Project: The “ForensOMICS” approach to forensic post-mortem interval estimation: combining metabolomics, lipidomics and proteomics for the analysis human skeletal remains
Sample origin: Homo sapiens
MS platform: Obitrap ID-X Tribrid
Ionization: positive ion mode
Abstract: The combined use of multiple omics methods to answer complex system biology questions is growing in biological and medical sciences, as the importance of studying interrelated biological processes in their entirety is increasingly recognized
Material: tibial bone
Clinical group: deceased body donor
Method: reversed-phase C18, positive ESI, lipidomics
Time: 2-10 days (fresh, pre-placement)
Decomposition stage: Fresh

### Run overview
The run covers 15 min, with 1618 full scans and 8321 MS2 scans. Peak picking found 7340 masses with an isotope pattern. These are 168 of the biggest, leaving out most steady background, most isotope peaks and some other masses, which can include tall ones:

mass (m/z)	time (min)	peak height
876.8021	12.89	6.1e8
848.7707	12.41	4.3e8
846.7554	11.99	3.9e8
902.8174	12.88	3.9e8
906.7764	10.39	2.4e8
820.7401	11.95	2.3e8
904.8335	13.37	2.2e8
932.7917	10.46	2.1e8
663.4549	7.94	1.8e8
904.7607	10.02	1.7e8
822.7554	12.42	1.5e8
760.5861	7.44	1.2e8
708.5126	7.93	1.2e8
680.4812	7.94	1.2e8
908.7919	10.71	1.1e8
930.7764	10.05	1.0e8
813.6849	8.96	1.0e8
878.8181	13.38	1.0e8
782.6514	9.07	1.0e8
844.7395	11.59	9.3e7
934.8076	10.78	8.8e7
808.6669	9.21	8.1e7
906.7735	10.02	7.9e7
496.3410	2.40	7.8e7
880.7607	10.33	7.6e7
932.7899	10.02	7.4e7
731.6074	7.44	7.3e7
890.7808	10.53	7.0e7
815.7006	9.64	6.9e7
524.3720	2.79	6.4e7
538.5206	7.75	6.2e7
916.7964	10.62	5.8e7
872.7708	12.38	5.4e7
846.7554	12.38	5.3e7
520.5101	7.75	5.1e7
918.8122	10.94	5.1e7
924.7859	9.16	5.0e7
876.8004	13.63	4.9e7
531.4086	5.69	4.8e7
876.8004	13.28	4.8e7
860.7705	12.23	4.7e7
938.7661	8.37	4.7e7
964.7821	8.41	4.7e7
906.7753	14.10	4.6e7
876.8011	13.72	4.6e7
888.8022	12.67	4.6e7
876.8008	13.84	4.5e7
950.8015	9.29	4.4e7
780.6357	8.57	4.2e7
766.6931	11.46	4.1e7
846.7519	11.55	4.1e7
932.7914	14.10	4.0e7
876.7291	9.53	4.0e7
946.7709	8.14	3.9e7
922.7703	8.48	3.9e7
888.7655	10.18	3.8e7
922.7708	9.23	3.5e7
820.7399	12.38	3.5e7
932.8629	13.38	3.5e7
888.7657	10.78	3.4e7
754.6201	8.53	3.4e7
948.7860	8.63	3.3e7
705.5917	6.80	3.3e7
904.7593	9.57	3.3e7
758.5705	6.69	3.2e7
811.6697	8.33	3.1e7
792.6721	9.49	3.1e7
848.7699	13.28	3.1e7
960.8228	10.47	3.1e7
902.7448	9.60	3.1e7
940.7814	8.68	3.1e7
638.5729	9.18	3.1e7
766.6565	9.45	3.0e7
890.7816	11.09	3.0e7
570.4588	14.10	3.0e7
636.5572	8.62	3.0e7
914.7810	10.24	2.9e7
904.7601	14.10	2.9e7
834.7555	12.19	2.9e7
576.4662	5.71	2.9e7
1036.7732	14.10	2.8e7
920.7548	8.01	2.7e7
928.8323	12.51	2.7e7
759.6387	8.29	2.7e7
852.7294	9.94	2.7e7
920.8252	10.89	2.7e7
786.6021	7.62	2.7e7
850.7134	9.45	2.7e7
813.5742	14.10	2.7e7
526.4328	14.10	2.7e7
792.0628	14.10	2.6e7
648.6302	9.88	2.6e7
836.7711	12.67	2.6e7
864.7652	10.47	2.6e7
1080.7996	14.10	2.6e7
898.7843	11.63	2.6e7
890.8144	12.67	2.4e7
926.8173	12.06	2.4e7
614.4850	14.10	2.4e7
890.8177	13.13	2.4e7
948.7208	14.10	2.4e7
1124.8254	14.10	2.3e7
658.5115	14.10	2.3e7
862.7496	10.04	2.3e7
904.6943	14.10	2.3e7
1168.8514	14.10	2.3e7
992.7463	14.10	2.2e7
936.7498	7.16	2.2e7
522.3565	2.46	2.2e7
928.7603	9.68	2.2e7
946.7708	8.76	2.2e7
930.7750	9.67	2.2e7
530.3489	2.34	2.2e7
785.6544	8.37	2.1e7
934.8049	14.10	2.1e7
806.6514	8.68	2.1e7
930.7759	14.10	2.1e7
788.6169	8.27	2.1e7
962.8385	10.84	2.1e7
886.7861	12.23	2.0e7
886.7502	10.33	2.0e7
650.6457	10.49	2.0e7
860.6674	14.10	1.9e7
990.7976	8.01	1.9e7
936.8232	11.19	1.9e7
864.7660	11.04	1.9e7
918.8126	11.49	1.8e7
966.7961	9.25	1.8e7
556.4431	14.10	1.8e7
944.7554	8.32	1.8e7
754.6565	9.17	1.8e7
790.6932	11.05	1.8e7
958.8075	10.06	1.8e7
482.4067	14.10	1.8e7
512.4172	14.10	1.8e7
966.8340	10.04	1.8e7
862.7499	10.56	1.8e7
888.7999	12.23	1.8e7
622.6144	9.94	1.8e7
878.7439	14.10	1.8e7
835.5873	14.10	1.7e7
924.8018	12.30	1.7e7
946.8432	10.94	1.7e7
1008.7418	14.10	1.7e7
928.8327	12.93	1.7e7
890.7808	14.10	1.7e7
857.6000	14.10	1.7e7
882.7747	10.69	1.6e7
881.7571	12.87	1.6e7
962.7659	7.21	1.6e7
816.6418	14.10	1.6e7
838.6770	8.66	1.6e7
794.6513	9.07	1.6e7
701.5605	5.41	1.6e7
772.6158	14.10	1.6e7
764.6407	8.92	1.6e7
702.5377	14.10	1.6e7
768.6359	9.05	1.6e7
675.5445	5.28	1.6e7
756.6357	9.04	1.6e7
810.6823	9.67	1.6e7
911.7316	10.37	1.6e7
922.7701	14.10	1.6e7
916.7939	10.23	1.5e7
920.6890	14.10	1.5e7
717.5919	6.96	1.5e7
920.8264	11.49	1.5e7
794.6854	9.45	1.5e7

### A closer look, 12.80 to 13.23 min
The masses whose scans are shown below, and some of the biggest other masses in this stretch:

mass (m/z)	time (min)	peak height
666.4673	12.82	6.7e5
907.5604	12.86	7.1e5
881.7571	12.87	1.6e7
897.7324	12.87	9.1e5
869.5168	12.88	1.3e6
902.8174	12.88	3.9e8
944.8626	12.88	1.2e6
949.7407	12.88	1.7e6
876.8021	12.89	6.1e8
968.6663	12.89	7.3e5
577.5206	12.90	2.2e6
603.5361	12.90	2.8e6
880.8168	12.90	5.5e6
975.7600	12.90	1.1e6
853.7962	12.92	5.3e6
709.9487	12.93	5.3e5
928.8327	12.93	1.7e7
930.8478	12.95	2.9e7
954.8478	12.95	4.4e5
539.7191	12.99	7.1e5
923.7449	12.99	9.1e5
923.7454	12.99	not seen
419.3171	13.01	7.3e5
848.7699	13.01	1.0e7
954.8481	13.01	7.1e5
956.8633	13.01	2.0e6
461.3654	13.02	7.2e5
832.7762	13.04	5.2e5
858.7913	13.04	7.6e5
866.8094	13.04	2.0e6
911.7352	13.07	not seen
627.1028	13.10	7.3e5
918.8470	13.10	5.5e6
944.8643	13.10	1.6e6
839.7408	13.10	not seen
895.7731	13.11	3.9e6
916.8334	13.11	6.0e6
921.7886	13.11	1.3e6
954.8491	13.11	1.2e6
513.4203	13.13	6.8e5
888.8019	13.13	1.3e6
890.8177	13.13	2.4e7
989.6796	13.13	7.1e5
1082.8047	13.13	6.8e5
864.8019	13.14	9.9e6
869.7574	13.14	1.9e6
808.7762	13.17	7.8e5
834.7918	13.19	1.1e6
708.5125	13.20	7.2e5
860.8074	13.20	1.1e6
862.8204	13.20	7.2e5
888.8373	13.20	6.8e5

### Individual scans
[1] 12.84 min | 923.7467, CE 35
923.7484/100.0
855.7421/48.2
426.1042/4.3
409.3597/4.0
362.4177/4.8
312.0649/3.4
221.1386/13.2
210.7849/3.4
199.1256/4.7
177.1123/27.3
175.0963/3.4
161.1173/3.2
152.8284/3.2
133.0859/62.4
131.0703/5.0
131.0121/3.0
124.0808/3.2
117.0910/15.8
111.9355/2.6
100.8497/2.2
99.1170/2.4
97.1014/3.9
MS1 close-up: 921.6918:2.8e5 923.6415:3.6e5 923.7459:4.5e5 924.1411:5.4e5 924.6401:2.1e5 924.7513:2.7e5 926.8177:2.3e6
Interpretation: Tentative composition C57H104KO6+.
Peak formulas, by exact mass: m/z 923.7484 C57H104KO6+ (precursor); m/z 855.7421 C55H99O6+ (C2H5K lost); m/z 175.0963 C8H15O4+; m/z 161.1173 C8H17O3+; m/z 131.0703 C6H11O3+; m/z 117.0910 C6H13O2+; m/z 97.1014 C7H13+

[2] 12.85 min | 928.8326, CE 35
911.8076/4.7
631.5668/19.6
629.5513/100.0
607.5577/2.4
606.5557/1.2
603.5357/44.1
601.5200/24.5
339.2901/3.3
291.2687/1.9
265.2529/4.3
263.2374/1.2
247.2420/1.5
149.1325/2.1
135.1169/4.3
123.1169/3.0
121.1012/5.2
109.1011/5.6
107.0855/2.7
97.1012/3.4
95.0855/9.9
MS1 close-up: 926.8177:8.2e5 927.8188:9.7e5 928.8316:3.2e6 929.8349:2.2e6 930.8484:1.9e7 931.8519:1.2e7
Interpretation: [M+NH4]+ of TG 56:4, C59H106O6 (rule-based lipid annotation). Sum composition; the individual chains are not resolved.
Peak formulas, by exact mass: m/z 911.8076 C59H107O6+ (NH3 lost); m/z 631.5668 C41H75O4+; m/z 629.5513 C41H73O4+; m/z 603.5357 C39H71O4+; m/z 601.5200 C39H69O4+; m/z 265.2529 C18H33O+; m/z 109.1011 C8H13+; m/z 95.0855 C7H11+

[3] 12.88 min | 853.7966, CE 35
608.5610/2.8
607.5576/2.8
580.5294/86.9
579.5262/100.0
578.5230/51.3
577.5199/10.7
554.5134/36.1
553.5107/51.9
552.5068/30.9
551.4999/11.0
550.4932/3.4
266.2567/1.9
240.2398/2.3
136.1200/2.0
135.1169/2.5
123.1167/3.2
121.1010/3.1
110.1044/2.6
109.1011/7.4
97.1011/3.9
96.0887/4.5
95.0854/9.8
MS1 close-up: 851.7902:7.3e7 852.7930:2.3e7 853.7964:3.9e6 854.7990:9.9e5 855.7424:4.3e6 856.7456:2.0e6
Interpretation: Tentative composition C52H105N2O6+. This ion alone may not settle the call.

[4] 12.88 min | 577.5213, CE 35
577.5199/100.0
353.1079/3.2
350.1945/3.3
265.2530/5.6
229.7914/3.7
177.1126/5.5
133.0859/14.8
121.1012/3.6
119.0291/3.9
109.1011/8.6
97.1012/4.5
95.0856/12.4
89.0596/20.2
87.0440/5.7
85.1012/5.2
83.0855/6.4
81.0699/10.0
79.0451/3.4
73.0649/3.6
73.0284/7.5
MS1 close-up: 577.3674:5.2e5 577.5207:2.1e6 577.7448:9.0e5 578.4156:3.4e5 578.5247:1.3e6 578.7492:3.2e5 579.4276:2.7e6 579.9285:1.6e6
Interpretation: Likely formula C37H70O5 ([M+H-H2O]+, ion C37H69O4+). Estimated probability 0.73. Class: Glycerolipids.
Peak formulas, by exact mass: m/z 577.5199 C37H69O4+ (precursor); m/z 265.2530 C18H33O+; m/z 109.1011 C8H13+; m/z 97.1012 C7H13+; m/z 95.0856 C7H11+; m/z 87.0440 C4H7O2+; m/z 85.1012 C6H13+; m/z 83.0855 C6H11+; m/z 81.0699 C6H9+; m/z 73.0649 C4H9O+; m/z 73.0284 C3H5O2+

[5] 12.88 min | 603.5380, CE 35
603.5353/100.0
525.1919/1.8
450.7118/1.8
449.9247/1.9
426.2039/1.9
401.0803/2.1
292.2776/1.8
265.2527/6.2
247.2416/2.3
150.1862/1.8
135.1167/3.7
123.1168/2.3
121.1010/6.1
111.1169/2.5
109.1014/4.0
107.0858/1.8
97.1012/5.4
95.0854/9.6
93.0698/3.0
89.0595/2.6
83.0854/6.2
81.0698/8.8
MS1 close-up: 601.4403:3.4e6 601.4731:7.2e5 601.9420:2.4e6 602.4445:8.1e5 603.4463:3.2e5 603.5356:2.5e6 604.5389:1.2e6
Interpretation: Appears at about the same time as scan 2, whose fragments include this mass, so it may be a piece broken off in the ion source. Going by this scan only: Likely formula C39H72O5 ([M+H-H2O]+, ion C39H71O4+). Estimated probability 0.94. Class: Glycerolipids.
Peak formulas, by exact mass: m/z 603.5353 C39H71O4+ (precursor); m/z 265.2527 C18H33O+; m/z 247.2416 C18H31+; m/z 123.1168 C9H15+; m/z 111.1169 C8H15+; m/z 109.1014 C8H13+; m/z 107.0858 C8H11+; m/z 97.1012 C7H13+; m/z 95.0854 C7H11+; m/z 93.0698 C7H9+; m/z 83.0854 C6H11+; m/z 81.0698 C6H9+

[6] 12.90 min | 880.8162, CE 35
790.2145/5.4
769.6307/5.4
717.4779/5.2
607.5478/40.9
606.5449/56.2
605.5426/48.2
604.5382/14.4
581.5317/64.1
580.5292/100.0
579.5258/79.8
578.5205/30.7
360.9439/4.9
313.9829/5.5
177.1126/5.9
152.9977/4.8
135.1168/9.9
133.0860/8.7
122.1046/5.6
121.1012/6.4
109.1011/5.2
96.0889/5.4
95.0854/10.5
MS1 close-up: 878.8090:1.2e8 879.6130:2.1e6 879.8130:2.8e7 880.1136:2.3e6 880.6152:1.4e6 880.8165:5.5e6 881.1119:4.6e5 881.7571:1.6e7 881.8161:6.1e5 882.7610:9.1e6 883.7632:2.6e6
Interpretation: Small ions: 109.1011 C8H13+, 95.0854 C7H11+. No formula scored well. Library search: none.

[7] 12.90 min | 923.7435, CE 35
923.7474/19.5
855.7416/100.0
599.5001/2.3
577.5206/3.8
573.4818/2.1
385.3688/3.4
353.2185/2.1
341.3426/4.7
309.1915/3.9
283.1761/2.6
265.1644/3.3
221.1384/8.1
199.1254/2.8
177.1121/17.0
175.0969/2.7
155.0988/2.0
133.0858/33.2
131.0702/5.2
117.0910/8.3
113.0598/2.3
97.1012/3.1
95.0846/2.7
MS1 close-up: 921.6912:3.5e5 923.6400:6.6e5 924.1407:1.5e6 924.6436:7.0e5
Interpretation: Tentative composition C57H104KO6+.
Peak formulas, by exact mass: m/z 923.7474 C57H104KO6+ (precursor); m/z 855.7416 C55H99O6+ (C2H5K lost); m/z 341.3426 C22H45O2+; m/z 131.0702 C6H11O3+; m/z 117.0910 C6H13O2+

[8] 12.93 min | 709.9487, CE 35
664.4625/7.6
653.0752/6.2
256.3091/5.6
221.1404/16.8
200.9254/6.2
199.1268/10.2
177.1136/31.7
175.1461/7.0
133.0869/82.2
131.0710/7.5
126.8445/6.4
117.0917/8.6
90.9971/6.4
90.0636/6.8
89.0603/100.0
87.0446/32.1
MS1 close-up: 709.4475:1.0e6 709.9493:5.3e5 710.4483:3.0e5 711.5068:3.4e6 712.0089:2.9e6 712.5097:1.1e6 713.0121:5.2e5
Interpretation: Small ions: 89.0603 C4H9O2+, 87.0446 C4H7O2+. No formula scored well. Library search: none. The spectrum may be mixed.

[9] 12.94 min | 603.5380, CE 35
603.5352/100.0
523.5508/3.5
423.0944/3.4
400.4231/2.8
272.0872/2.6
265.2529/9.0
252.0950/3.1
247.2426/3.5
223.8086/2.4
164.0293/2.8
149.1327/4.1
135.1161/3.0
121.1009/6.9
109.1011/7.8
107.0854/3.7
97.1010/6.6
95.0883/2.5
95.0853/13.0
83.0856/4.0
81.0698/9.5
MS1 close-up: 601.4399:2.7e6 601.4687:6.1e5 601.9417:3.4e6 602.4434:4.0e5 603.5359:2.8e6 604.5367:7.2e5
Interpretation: Elutes with scan 2, which has this ion among its fragments, so it may be a piece broken off in the ion source. Without that clue: Likely formula C39H72O5 ([M+H-H2O]+, ion C39H71O4+). Estimated probability 0.95. Class: Glycerolipids.
Peak formulas, by exact mass: m/z 603.5352 C39H71O4+ (precursor); m/z 265.2529 C18H33O+; m/z 247.2426 C18H31+; m/z 149.1327 C11H17+; m/z 109.1011 C8H13+; m/z 107.0854 C8H11+; m/z 97.1010 C7H13+; m/z 95.0853 C7H11+; m/z 83.0856 C6H11+; m/z 81.0698 C6H9+

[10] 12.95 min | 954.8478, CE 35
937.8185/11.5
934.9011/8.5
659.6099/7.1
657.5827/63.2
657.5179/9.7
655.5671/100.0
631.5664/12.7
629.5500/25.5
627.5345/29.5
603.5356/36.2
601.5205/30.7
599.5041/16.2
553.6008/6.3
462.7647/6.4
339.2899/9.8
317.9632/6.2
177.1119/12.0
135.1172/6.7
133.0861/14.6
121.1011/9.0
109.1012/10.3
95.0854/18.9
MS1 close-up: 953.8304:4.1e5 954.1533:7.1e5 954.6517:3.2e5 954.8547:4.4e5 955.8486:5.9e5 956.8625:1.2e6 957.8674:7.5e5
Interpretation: Level 3: TG 58:5 | C61H108O6 | [M+NH4]+. Only the total of carbons and double bonds is known.
Peak formulas, by exact mass: m/z 937.8185 C61H109O6+ (NH3 lost); m/z 657.5827 C43H77O4+; m/z 655.5671 C43H75O4+; m/z 631.5664 C41H75O4+; m/z 629.5500 C41H73O4+; m/z 627.5345 C41H71O4+; m/z 603.5356 C39H71O4+; m/z 601.5205 C39H69O4+; m/z 599.5041 C39H67O4+; m/z 339.2899 C21H39O3+; m/z 109.1012 C8H13+; m/z 95.0854 C7H11+

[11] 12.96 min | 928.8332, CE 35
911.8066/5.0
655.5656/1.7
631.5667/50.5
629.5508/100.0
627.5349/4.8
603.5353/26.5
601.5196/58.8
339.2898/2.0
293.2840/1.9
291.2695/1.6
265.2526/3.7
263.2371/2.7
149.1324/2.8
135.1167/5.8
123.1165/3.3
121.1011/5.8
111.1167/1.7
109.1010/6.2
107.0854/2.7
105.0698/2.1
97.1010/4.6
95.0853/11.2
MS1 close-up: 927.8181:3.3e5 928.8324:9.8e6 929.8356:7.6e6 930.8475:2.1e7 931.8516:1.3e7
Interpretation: Lipid: TG 56:4 (C59H106O6, [M+NH4]+). Sum composition; the individual chains are not resolved.
Peak formulas, by exact mass: m/z 911.8066 C59H107O6+ (NH3 lost); m/z 631.5667 C41H75O4+; m/z 629.5508 C41H73O4+; m/z 627.5349 C41H71O4+; m/z 603.5353 C39H71O4+; m/z 601.5196 C39H69O4+; m/z 109.1010 C8H13+; m/z 97.1010 C7H13+; m/z 95.0853 C7H11+

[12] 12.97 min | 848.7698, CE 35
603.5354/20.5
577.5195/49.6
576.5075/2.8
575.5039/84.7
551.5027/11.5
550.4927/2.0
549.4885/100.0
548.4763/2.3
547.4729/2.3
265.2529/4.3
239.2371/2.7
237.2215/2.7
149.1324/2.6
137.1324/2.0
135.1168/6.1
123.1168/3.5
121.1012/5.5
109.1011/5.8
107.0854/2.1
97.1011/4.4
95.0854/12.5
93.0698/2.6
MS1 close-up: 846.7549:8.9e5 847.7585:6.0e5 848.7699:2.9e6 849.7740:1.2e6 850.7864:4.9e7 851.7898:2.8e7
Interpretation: [M+NH4]+ of TG 50:2, C53H98O6 (rule-based lipid annotation). Only the total of carbons and double bonds is known.
Peak formulas, by exact mass: m/z 603.5354 C39H71O4+; m/z 577.5195 C37H69O4+; m/z 575.5039 C37H67O4+; m/z 551.5027 C35H67O4+; m/z 549.4885 C35H65O4+; m/z 265.2529 C18H33O+; m/z 109.1011 C8H13+; m/z 97.1011 C7H13+; m/z 95.0854 C7H11+

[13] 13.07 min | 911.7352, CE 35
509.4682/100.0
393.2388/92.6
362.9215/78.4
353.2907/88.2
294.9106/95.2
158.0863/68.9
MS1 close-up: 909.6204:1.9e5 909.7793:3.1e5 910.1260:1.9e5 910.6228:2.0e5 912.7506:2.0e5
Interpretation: Tentative composition C55H100NaO8+. This ion alone may not settle the call. Much of the strong signal is not assigned to this ion.

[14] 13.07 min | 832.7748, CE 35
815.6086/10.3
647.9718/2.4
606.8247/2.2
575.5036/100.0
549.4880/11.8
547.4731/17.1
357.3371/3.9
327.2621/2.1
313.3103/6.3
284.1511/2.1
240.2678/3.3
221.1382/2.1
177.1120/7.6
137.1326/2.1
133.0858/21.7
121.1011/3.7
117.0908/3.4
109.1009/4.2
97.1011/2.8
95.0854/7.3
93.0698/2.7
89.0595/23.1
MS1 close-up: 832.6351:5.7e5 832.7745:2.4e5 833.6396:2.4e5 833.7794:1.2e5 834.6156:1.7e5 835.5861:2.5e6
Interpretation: Likely formula C53H98O5 ([M+NH4]+, ion C53H102NO5+). Estimated probability 0.95. Class: Glycerolipids.
Peak formulas, by exact mass: m/z 575.5036 C37H67O4+; m/z 549.4880 C35H65O4+; m/z 547.4731 C35H63O4+; m/z 313.3103 C20H41O2+; m/z 109.1009 C8H13+; m/z 95.0854 C7H11+

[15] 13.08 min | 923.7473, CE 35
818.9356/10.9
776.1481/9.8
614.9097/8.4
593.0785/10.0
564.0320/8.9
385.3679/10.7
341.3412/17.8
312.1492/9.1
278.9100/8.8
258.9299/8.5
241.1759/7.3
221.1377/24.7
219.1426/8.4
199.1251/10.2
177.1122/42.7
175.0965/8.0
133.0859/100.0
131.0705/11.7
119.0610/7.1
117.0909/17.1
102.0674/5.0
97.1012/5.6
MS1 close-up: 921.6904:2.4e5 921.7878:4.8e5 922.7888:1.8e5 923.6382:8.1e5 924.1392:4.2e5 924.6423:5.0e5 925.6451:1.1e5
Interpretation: Tentative composition C57H104KO6+.
Peak formulas, by exact mass: m/z 385.3679 C24H49O3+; m/z 341.3412 C22H45O2+; m/z 175.0965 C8H15O4+; m/z 131.0705 C6H11O3+; m/z 117.0909 C6H13O2+; m/z 97.1012 C7H13+

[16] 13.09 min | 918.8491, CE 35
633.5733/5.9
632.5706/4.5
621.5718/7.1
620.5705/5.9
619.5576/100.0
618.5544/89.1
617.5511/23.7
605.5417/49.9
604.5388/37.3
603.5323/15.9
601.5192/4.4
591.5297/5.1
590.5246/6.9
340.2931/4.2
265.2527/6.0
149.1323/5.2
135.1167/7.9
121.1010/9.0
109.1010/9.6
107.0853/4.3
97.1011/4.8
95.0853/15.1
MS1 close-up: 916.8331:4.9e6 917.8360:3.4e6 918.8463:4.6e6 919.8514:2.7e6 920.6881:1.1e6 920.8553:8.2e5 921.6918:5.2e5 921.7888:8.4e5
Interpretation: Ion formula C58H112NO6+; adduct and structure open.

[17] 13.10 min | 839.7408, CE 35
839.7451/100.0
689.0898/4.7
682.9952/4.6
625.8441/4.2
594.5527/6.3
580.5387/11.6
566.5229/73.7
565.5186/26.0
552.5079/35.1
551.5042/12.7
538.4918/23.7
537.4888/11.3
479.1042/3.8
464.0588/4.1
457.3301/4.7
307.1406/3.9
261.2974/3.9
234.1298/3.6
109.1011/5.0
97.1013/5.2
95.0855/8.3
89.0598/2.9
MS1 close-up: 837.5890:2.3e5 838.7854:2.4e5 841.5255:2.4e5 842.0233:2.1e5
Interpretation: Small ions: 109.1011 C8H13+, 97.1013 C7H13+, 95.0855 C7H11+. No formula scored well. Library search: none.

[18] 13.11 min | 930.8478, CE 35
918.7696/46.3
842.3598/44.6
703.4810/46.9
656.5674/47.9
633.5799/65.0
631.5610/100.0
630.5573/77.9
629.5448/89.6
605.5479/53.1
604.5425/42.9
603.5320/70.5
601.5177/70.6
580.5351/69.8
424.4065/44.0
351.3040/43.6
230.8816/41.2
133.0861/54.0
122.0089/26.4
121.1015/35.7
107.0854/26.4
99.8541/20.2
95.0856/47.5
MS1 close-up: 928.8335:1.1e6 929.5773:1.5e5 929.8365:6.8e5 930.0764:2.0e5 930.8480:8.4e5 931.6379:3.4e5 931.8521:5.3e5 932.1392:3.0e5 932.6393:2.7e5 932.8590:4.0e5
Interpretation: Ion formula C59H112NO6+; adduct and structure open. Estimated probability 1.00. Class: Glycerolipids.
Peak formulas, by exact mass: m/z 633.5799 C41H77O4+; m/z 630.5573 C41H74O4+•; m/z 605.5479 C39H73O4+; m/z 604.5425 C39H72O4+•; m/z 603.5320 C39H71O4+; m/z 601.5177 C39H69O4+; m/z 424.4065 C31H52+•; m/z 351.3040 C26H39+; m/z 107.0854 C8H11+; m/z 95.0856 C7H11+

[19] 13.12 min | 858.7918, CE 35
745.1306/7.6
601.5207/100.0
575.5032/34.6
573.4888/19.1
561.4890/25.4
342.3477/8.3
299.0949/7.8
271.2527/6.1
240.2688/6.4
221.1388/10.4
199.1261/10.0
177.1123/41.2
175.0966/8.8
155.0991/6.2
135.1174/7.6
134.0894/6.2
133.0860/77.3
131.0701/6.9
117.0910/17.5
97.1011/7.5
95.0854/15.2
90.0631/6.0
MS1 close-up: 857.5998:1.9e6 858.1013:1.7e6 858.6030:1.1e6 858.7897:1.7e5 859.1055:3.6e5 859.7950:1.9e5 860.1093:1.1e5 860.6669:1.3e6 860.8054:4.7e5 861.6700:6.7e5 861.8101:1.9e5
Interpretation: Tentative composition C55H104NO5+. The spectrum may be mixed.
Peak formulas, by exact mass: m/z 601.5207 C39H69O4+; m/z 575.5032 C37H67O4+; m/z 573.4888 C37H65O4+; m/z 561.4890 C36H65O4+; m/z 240.2688 C16H34N+; m/z 175.0966 C8H15O4+; m/z 131.0701 C6H11O3+; m/z 117.0910 C6H13O2+; m/z 97.1011 C7H13+; m/z 95.0854 C7H11+

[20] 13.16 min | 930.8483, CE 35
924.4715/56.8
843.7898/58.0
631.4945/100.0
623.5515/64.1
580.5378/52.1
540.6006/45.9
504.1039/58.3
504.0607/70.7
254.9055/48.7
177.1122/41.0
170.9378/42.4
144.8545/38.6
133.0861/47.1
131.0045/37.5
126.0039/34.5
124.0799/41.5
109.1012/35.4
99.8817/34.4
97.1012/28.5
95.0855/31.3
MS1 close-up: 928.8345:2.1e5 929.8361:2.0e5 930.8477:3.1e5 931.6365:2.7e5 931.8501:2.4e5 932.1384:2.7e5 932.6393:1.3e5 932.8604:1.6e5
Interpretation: Tentative composition C59H112NO6+.

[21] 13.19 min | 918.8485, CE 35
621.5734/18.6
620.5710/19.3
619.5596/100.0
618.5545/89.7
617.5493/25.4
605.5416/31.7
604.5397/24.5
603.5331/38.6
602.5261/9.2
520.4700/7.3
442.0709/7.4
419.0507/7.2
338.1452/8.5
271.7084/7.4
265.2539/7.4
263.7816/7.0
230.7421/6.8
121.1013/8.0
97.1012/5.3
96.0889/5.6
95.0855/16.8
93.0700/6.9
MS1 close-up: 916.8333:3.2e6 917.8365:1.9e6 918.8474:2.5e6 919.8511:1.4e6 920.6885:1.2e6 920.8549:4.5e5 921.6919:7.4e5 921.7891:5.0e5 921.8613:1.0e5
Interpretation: Ion formula C58H112NO6+; adduct and structure open.

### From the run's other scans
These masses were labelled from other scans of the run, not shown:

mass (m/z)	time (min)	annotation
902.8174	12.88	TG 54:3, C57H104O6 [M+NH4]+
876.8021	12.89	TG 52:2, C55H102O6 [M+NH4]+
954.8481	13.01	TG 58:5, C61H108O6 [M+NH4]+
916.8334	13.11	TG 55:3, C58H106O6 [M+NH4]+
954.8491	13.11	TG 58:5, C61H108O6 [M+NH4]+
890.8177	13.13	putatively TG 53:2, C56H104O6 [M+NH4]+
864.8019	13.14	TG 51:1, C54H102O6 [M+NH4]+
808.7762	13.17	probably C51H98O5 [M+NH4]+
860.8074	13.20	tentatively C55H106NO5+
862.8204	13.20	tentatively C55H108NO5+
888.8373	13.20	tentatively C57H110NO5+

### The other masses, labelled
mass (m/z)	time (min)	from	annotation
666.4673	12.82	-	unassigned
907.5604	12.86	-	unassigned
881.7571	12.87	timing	probably [M+Na]+ of the molecule that gives 876.8021 (TG 52:2)
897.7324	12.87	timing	probably [M+K]+ of the molecule that gives 876.8021 (TG 52:2)
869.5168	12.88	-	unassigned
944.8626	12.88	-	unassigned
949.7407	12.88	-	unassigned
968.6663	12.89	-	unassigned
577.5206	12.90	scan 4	probably C37H70O5 [M+H-H2O]+
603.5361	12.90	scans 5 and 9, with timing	C39H71O4+, probably an in-source fragment of the molecule that gives 928.8327 (TG 56:4)
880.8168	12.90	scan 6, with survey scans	probably an isotope peak of 876.8021
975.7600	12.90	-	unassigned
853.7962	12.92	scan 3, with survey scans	probably an isotope peak of 850.7864, and not the ion that its scan alone suggests
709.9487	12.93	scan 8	unassigned
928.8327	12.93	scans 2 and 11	TG 56:4, C59H106O6 [M+NH4]+
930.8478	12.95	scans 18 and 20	C59H112NO6+
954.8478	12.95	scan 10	TG 58:5, C61H108O6 [M+NH4]+
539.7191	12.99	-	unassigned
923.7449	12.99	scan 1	tentatively C57H104KO6+
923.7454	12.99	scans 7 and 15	tentatively C57H104KO6+ (not in the survey scan, so doubtful)
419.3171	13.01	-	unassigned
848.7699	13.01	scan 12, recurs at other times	TG 50:2, C53H98O6 [M+NH4]+ (perhaps background, or a peak's tail)
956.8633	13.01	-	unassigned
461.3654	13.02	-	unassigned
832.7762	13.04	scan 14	probably C53H98O5 [M+NH4]+
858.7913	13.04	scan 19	tentatively C55H104NO5+ (the spectrum may be mixed)
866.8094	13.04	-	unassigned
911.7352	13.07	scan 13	tentatively C55H100NaO8+ (the spectrum may be mixed) (not in the survey scan, so doubtful)
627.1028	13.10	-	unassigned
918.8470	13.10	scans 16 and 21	probably C58H112NO6+
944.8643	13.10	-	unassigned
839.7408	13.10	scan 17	unassigned
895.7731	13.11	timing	probably [M+Na]+ of the molecule that gives 890.8177 (putatively TG 53:2)
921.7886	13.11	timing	probably [M+Na]+ of the molecule that gives 916.8334 (TG 55:3)
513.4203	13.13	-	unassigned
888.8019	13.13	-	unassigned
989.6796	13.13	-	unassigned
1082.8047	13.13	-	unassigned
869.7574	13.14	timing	probably [M+Na]+ of the molecule that gives 864.8019 (TG 51:1)
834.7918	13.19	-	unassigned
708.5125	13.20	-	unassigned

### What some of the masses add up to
- At 12.89 min, 3 masses probably come from one molecule, TG 52:2 (C55H102O6): 876.8021 [M+NH4]+, 881.7571 [M+Na]+ and 897.7324 [M+K]+.
- At 12.93 min, 2 masses probably come from one molecule, TG 56:4 (C59H106O6): 928.8327 [M+NH4]+ and 603.5361 fragment.
- At 13.11 min, 2 masses probably come from one molecule, TG 55:3 (C58H106O6): 916.8334 [M+NH4]+ and 921.7886 [M+Na]+.
- At 13.13 min, 2 masses probably come from one molecule, putatively TG 53:2 (C56H104O6): 890.8177 [M+NH4]+ and 895.7731 [M+Na]+.
- At 13.14 min, 2 masses probably come from one molecule, TG 51:1 (C54H102O6): 864.8019 [M+NH4]+ and 869.7574 [M+Na]+.